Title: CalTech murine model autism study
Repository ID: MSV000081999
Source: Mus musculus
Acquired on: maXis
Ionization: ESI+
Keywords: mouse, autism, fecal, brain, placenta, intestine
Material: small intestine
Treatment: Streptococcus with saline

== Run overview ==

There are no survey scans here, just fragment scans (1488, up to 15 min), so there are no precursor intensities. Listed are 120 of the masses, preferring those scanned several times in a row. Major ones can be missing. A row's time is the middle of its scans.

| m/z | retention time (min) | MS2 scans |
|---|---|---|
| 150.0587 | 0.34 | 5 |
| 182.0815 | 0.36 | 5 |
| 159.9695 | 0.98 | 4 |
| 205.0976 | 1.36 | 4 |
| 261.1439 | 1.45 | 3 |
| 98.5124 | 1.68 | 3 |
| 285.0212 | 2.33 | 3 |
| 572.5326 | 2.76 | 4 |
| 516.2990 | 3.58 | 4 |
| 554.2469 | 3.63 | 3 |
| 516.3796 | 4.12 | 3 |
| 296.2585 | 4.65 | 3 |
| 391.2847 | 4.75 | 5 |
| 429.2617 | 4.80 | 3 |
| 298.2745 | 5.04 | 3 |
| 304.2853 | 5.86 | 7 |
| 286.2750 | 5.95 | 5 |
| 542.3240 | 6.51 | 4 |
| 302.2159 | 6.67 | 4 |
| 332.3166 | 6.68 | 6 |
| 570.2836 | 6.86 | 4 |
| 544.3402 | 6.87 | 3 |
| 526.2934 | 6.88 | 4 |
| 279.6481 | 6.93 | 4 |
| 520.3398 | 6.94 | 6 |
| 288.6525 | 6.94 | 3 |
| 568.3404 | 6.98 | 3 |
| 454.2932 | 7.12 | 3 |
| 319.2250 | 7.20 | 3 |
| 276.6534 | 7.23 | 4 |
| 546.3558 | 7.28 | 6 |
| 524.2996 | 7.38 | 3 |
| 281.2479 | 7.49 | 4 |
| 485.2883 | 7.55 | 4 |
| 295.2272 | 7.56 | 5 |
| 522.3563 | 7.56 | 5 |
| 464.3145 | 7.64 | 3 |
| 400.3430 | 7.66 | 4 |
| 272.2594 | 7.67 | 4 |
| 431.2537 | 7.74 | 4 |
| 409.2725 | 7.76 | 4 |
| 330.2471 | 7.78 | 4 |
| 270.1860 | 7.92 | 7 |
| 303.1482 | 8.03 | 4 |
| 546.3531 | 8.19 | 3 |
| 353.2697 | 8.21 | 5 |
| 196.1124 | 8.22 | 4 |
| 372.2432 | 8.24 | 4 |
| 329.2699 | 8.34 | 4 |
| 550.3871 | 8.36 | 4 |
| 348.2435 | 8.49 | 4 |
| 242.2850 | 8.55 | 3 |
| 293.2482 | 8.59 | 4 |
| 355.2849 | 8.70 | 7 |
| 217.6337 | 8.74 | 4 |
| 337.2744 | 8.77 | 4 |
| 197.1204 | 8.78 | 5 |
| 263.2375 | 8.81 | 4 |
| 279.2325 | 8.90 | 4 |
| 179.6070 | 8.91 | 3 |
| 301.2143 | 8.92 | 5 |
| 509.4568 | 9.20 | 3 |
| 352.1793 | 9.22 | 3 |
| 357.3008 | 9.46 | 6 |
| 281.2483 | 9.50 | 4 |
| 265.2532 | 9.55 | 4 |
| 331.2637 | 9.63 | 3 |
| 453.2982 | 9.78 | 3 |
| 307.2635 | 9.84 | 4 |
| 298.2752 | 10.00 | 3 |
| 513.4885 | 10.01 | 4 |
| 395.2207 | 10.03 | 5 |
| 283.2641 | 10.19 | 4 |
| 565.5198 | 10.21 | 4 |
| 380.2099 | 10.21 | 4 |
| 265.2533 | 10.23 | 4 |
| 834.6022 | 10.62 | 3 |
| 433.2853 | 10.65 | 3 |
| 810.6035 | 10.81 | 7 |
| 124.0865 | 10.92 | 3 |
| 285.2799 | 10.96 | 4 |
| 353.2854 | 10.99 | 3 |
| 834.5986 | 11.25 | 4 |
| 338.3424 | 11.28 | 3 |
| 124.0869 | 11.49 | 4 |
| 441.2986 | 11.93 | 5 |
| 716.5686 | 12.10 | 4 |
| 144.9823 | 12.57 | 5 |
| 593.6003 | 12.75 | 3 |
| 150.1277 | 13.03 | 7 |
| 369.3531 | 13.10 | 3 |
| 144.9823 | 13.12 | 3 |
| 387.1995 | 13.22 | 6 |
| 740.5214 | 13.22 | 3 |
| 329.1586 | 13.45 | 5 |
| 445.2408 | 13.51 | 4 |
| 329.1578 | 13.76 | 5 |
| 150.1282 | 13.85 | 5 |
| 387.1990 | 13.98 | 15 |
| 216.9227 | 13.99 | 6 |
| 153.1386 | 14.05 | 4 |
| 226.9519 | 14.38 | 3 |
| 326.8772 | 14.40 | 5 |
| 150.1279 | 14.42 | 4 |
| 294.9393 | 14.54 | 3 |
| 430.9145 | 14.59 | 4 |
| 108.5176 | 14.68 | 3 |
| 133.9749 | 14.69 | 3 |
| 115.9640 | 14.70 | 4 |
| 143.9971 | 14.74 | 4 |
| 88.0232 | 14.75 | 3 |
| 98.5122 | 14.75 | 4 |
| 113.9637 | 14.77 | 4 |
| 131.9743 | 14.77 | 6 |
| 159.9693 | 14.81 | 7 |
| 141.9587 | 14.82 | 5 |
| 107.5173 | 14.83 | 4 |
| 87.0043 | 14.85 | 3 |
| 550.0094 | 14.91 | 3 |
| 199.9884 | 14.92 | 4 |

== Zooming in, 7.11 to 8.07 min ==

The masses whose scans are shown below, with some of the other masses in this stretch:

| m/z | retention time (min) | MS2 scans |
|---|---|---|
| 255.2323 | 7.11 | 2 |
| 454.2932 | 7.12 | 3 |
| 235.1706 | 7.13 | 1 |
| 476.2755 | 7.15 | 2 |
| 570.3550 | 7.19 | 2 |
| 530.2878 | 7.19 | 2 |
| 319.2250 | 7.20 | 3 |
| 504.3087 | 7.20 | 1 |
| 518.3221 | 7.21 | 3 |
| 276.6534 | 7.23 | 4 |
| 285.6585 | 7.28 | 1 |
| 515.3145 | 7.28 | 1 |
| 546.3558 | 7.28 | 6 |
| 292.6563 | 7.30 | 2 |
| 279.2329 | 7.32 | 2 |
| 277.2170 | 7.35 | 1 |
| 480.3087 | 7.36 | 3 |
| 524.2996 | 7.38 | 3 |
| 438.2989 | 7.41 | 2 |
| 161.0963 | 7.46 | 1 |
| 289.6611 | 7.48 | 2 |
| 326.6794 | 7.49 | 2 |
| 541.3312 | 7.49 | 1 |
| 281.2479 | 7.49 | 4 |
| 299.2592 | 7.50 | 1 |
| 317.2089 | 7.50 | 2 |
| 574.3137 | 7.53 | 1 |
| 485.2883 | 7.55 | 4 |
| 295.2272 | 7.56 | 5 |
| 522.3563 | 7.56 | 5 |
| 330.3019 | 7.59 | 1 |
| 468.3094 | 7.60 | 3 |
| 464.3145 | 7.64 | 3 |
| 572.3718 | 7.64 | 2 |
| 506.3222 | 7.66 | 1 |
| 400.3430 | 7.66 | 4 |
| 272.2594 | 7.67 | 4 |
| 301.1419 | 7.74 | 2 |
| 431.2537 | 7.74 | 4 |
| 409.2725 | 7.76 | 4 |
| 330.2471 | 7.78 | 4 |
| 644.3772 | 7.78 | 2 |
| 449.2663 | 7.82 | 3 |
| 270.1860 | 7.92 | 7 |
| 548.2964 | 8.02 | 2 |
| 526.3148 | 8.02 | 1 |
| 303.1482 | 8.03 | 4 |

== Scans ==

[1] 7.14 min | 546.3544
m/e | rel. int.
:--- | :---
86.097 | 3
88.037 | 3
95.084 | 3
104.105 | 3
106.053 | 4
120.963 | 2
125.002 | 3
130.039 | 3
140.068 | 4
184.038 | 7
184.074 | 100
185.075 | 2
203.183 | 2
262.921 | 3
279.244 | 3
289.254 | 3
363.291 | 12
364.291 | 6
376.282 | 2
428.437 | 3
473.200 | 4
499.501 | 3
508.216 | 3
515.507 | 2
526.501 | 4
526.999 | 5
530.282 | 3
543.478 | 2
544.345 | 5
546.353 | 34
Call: Ion formula probably C26H54NNaO7P+. Confidence 0.56.
Fragment ions: m/z 140.068 C5H11NNaO2+; m/z 363.291 C23H39O3+; m/z 546.353 C26H54NNaO7P+ precursor

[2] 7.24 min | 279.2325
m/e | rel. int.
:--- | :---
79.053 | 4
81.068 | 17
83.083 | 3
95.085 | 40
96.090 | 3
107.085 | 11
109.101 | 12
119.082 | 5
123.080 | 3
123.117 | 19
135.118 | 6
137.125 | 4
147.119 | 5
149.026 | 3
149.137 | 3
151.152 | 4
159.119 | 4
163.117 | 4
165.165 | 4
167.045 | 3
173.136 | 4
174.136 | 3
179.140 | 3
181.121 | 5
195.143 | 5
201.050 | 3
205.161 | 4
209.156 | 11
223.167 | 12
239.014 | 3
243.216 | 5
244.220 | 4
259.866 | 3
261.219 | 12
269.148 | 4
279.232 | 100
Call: Composition C18H31O2+; not identified further. This scan alone may not settle the call.

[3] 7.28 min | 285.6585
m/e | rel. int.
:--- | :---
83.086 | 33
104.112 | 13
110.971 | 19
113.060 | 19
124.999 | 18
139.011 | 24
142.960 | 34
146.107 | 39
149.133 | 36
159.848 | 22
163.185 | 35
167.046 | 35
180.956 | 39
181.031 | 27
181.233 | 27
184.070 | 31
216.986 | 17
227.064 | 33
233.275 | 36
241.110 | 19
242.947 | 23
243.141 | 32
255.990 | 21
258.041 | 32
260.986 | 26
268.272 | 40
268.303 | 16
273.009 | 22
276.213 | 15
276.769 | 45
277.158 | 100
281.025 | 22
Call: Unknown.

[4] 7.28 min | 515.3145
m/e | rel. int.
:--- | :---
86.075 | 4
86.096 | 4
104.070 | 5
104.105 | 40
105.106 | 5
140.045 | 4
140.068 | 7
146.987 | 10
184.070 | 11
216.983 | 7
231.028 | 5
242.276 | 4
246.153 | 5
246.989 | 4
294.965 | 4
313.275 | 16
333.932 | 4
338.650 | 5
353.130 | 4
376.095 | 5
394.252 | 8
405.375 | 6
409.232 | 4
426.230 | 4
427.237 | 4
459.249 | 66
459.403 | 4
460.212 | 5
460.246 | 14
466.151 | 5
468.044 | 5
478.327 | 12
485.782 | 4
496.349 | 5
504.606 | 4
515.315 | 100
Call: By mass alone: 140.045 C5H6N3O2+, 104.070 C4H10NO2+.

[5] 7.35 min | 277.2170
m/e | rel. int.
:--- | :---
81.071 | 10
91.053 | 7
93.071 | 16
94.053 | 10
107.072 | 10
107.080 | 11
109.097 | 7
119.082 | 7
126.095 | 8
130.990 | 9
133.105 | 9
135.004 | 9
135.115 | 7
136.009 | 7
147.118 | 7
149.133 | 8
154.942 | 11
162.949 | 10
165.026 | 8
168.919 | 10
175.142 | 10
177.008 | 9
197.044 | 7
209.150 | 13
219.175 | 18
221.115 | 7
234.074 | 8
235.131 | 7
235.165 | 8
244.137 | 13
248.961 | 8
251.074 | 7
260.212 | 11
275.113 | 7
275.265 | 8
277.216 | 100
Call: Ion formula probably C18H29O2+.

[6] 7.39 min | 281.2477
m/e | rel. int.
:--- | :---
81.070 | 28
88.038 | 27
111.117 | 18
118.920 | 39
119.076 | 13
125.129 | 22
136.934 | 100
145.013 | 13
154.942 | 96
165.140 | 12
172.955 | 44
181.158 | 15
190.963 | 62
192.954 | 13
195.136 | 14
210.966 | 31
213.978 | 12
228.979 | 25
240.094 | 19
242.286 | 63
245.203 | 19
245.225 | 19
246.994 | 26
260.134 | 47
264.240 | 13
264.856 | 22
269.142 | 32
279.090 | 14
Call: Ion formula probably C18H33O2+. Much of the strong signal is not assigned to this ion.

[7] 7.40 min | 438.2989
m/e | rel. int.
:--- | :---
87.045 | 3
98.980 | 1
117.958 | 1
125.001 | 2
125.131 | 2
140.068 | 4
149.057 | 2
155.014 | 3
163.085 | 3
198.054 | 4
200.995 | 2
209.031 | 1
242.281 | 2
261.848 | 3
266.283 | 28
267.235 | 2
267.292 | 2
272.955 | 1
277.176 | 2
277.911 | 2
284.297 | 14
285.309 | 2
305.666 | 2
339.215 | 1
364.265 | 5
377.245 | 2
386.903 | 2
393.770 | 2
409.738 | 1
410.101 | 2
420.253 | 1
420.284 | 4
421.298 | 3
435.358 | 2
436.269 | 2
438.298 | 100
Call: Composition C21H45NO6P+; not identified further.

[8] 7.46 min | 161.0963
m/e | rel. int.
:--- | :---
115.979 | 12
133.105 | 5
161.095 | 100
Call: Ion formula probably C11H13O+. Possibly formed in the source.

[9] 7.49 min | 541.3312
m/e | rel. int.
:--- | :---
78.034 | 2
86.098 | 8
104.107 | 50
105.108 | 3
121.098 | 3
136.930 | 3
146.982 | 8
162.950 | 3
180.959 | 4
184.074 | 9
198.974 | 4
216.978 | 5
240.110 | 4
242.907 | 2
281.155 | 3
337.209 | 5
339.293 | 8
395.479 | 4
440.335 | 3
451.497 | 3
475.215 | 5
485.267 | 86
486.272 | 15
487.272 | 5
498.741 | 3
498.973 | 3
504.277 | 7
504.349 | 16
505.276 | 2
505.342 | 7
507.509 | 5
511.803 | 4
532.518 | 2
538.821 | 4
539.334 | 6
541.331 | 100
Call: Mass differences fit C4H8 to 485.267. By mass alone: 104.107 C5H14NO+. Commonly read as 104.107 (choline), though other structures fit.

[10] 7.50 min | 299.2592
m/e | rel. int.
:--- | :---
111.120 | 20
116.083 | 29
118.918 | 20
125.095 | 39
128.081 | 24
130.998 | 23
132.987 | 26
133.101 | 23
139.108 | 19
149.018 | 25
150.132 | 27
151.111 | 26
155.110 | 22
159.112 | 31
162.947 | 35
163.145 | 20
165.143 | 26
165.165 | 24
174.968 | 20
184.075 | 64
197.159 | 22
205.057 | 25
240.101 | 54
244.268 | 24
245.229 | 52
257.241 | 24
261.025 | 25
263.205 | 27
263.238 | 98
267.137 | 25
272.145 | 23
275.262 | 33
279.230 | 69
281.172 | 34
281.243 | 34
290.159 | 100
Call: Mass differences fit 2 H2O to 263.238.

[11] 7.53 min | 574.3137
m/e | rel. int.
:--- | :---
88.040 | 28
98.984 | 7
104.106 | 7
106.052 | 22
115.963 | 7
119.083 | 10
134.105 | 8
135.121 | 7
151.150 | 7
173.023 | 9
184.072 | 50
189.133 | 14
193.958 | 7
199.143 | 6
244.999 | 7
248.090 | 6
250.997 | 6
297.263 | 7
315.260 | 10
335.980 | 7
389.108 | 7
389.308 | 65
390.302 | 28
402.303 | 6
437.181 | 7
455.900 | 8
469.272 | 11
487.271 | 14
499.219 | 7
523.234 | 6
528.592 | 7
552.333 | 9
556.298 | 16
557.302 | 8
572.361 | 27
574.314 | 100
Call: Composition C28H49NO9P+; not identified further. This scan alone may not settle the call.

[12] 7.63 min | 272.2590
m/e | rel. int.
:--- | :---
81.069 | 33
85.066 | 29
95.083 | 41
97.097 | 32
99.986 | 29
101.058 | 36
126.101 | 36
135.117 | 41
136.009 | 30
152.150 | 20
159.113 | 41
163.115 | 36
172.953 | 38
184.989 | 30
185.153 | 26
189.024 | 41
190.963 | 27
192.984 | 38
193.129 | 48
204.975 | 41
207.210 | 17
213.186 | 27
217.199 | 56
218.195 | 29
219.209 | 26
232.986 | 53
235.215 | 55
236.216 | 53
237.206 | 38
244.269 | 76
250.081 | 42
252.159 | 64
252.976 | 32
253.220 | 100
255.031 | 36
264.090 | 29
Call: Mass differences fit C3H9N to 213.186.

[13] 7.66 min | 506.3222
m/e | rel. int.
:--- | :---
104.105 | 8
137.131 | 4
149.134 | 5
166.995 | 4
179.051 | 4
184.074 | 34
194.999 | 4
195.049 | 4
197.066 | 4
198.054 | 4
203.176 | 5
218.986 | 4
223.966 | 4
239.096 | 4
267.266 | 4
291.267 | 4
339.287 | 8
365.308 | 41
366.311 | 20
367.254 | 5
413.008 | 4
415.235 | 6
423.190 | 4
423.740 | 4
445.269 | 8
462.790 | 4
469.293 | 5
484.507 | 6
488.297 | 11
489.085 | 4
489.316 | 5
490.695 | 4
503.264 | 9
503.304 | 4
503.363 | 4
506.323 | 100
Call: Ion formula probably C25H49NO7P+. This scan alone may not settle the call.

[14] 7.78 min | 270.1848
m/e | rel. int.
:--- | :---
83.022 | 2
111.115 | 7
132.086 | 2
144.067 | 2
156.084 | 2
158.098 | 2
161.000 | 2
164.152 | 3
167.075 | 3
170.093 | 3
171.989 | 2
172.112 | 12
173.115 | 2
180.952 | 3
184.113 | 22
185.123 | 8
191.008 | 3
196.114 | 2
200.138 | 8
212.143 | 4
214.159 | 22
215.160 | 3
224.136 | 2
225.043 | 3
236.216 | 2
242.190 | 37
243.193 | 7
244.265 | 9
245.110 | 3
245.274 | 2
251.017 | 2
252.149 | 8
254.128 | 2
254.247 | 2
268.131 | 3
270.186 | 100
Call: Ion formula probably C18H24NO+. This scan alone may not settle the call. Confidence 0.71.
Fragment ions: m/z 172.112 C12H14N+ loss of C6H10O; m/z 184.113 C13H14N+ loss of C5H10O; m/z 212.143 C15H18N+ loss of C3H6O; m/z 214.159 C15H20N+ loss of C3H4O; m/z 242.190 C17H24N+ loss of CO; m/z 270.186 C18H24NO+ precursor

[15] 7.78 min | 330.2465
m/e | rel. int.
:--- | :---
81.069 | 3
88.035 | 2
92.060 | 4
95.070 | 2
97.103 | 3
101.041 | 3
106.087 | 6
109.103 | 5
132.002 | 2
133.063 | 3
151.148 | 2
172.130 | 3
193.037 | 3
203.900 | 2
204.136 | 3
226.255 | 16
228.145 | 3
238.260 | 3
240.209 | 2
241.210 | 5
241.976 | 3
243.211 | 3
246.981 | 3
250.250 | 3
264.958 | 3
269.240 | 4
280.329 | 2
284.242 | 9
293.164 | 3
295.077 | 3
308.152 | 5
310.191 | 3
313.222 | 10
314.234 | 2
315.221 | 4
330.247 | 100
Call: Ion formula probably C18H36NO2S+. This scan alone may not settle the call.

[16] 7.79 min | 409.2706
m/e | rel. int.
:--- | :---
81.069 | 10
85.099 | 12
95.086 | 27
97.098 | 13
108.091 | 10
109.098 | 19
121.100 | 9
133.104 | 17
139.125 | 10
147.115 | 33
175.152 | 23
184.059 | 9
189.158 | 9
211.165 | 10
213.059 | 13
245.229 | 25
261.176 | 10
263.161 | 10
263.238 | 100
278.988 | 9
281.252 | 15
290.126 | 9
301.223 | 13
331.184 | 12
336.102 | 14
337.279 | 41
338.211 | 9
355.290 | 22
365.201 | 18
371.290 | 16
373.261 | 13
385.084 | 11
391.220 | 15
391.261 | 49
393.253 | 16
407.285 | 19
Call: Ion formula probably C25H38NaO3+. This scan alone may not settle the call. Much of the strong signal is not assigned to this ion.

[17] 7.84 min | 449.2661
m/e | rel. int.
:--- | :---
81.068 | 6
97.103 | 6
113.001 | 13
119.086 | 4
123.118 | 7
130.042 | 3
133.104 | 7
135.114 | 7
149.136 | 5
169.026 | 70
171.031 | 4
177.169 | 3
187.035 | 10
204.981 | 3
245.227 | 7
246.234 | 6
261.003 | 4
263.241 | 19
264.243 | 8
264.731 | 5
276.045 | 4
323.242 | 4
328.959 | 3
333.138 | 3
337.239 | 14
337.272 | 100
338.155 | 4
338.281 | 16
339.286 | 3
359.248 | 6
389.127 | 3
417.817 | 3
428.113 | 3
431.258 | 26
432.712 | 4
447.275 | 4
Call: Ion formula probably C22H42O7P+. This scan alone may not settle the call.

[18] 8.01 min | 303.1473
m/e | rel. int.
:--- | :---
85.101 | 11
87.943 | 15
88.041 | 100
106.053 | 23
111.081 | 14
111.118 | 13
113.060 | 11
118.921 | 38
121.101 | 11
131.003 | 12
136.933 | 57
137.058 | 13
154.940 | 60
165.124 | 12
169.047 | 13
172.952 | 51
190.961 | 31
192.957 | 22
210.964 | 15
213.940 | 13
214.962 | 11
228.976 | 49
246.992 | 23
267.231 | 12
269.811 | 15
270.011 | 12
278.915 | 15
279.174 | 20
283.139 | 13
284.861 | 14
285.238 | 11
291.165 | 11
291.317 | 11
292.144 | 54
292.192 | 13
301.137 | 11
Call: By mass alone: 165.124 C6H17N2O3+, 121.101 C9H13+, 113.060 C6H9O2+, 85.101 C6H13+.

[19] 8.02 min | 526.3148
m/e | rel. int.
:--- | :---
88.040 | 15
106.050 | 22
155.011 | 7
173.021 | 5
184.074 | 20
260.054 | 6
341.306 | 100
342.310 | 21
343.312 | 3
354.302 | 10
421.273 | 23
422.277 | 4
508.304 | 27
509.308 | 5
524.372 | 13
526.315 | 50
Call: Lipid LPS 18:0 (C24H48NO9P, [M+H]+); chains and positions are not fixed. Confidence 0.95.
Fragment ions: m/z 88.040 C3H6NO2+; m/z 106.050 C3H8NO3+; m/z 155.011 C3H8O5P+; m/z 173.021 C3H10O6P+; m/z 184.074 C5H15NO4P+; m/z 260.054 C6H15NO8P+; m/z 341.306 C21H41O3+ loss of C3H8NO6P; m/z 354.302 C21H40NO3+ loss of C3H9O6P; m/z 421.273 C21H42O6P+ loss of C3H7NO3; m/z 508.304 C24H47NO8P+ loss of H2O; m/z 526.315 C24H49NO9P+ precursor

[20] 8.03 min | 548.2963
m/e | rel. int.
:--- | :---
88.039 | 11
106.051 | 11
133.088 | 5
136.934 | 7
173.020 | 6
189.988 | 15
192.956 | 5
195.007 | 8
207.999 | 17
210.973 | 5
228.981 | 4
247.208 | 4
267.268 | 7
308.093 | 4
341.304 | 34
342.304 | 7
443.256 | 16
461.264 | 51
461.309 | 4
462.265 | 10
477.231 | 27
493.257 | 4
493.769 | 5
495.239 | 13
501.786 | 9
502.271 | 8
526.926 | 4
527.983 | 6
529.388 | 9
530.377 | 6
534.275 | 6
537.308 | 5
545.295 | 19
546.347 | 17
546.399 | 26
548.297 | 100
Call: Comes out with scan 19, and together they fit one molecule, C24H48NO9P, as [M+H]+ there and [M+Na]+ here. A weak lead: LPS 18:0, C24H48NO9P, [M+Na]+. Confidence 0.60.
Fragment ions: m/z 88.039 C3H6NO2+; m/z 106.051 C3H8NO3+; m/z 189.988 C3H6NNaO5P+; m/z 207.999 C3H8NNaO6P+; m/z 267.268 C18H35O+; m/z 341.304 C21H41O3+; m/z 443.256 C23H40O6P+; m/z 461.264 C21H43NaO7P+ loss of C3H5NO2; m/z 493.257 C23H42O9P+; m/z 548.297 C24H48NNaO9P+ precursor

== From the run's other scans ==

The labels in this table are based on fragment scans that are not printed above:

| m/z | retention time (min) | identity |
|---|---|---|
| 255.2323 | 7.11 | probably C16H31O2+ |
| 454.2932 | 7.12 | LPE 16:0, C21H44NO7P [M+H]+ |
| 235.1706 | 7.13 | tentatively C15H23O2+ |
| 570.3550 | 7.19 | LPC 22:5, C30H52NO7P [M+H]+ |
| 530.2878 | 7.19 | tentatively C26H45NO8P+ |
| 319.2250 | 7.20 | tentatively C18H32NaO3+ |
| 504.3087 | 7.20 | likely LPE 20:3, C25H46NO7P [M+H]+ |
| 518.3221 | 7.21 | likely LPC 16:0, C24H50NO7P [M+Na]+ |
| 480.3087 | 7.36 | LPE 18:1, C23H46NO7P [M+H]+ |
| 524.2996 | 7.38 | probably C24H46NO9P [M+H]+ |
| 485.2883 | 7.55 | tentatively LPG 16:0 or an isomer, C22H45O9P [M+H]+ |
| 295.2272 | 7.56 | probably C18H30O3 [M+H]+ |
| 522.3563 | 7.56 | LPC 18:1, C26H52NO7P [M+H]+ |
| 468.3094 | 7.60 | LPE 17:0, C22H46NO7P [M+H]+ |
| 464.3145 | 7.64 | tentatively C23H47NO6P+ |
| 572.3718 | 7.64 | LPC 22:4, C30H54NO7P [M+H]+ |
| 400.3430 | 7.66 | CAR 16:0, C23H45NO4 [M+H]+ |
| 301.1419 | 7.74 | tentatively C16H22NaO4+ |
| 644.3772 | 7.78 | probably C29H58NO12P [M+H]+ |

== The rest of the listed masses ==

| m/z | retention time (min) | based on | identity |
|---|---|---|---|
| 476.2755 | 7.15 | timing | probably [M+Na]+ of the molecule that gives 454.2932 (LPE 16:0) |
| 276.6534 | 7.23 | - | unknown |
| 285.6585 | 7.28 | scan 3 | unknown |
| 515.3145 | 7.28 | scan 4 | unknown |
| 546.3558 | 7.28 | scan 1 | tentatively C26H54NNaO7P+ |
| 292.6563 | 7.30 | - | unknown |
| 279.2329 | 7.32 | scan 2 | probably C18H31O2+ |
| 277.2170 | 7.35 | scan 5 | tentatively C18H29O2+ |
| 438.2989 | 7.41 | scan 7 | probably C21H45NO6P+ |
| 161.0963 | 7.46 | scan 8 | tentatively C11H13O+ |
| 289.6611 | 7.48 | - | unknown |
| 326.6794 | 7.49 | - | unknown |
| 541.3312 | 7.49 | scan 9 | unknown |
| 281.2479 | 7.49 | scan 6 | tentatively C18H33O2+ (the spectrum may be mixed) |
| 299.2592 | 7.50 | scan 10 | unknown |
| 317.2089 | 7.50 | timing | probably [M+Na]+ of the molecule that gives 295.2272 (C18H30O3) |
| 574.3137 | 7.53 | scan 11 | probably C28H49NO9P+ |
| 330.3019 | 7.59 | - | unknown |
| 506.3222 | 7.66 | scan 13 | tentatively C25H49NO7P+ |
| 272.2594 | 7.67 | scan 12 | unknown |
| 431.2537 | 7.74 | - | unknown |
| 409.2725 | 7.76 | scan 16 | tentatively C25H38NaO3+ (the spectrum may be mixed) |
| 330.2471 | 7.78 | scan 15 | tentatively C18H36NO2S+ |
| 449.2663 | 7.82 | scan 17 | tentatively C22H42O7P+ |
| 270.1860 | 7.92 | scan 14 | tentatively C18H24NO+ |
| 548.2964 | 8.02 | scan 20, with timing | probably [M+Na]+ of the molecule that gives 526.3148 (LPS 18:0) |
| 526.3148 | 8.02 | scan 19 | LPS 18:0, C24H48NO9P [M+H]+ |
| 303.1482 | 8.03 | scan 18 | unknown |

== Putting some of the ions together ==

- At 7.12 min, 2 masses probably come from one molecule, LPE 16:0 (C21H44NO7P): 454.2932 [M+H]+ and 476.2755 [M+Na]+.
- At 7.56 min, 2 masses probably come from one molecule, C18H30O3: 295.2272 [M+H]+ and 317.2089 [M+Na]+.
- At 8.02 min, 2 masses probably come from one molecule, LPS 18:0 (C24H48NO9P): 526.3148 [M+H]+ and 548.2964 [M+Na]+.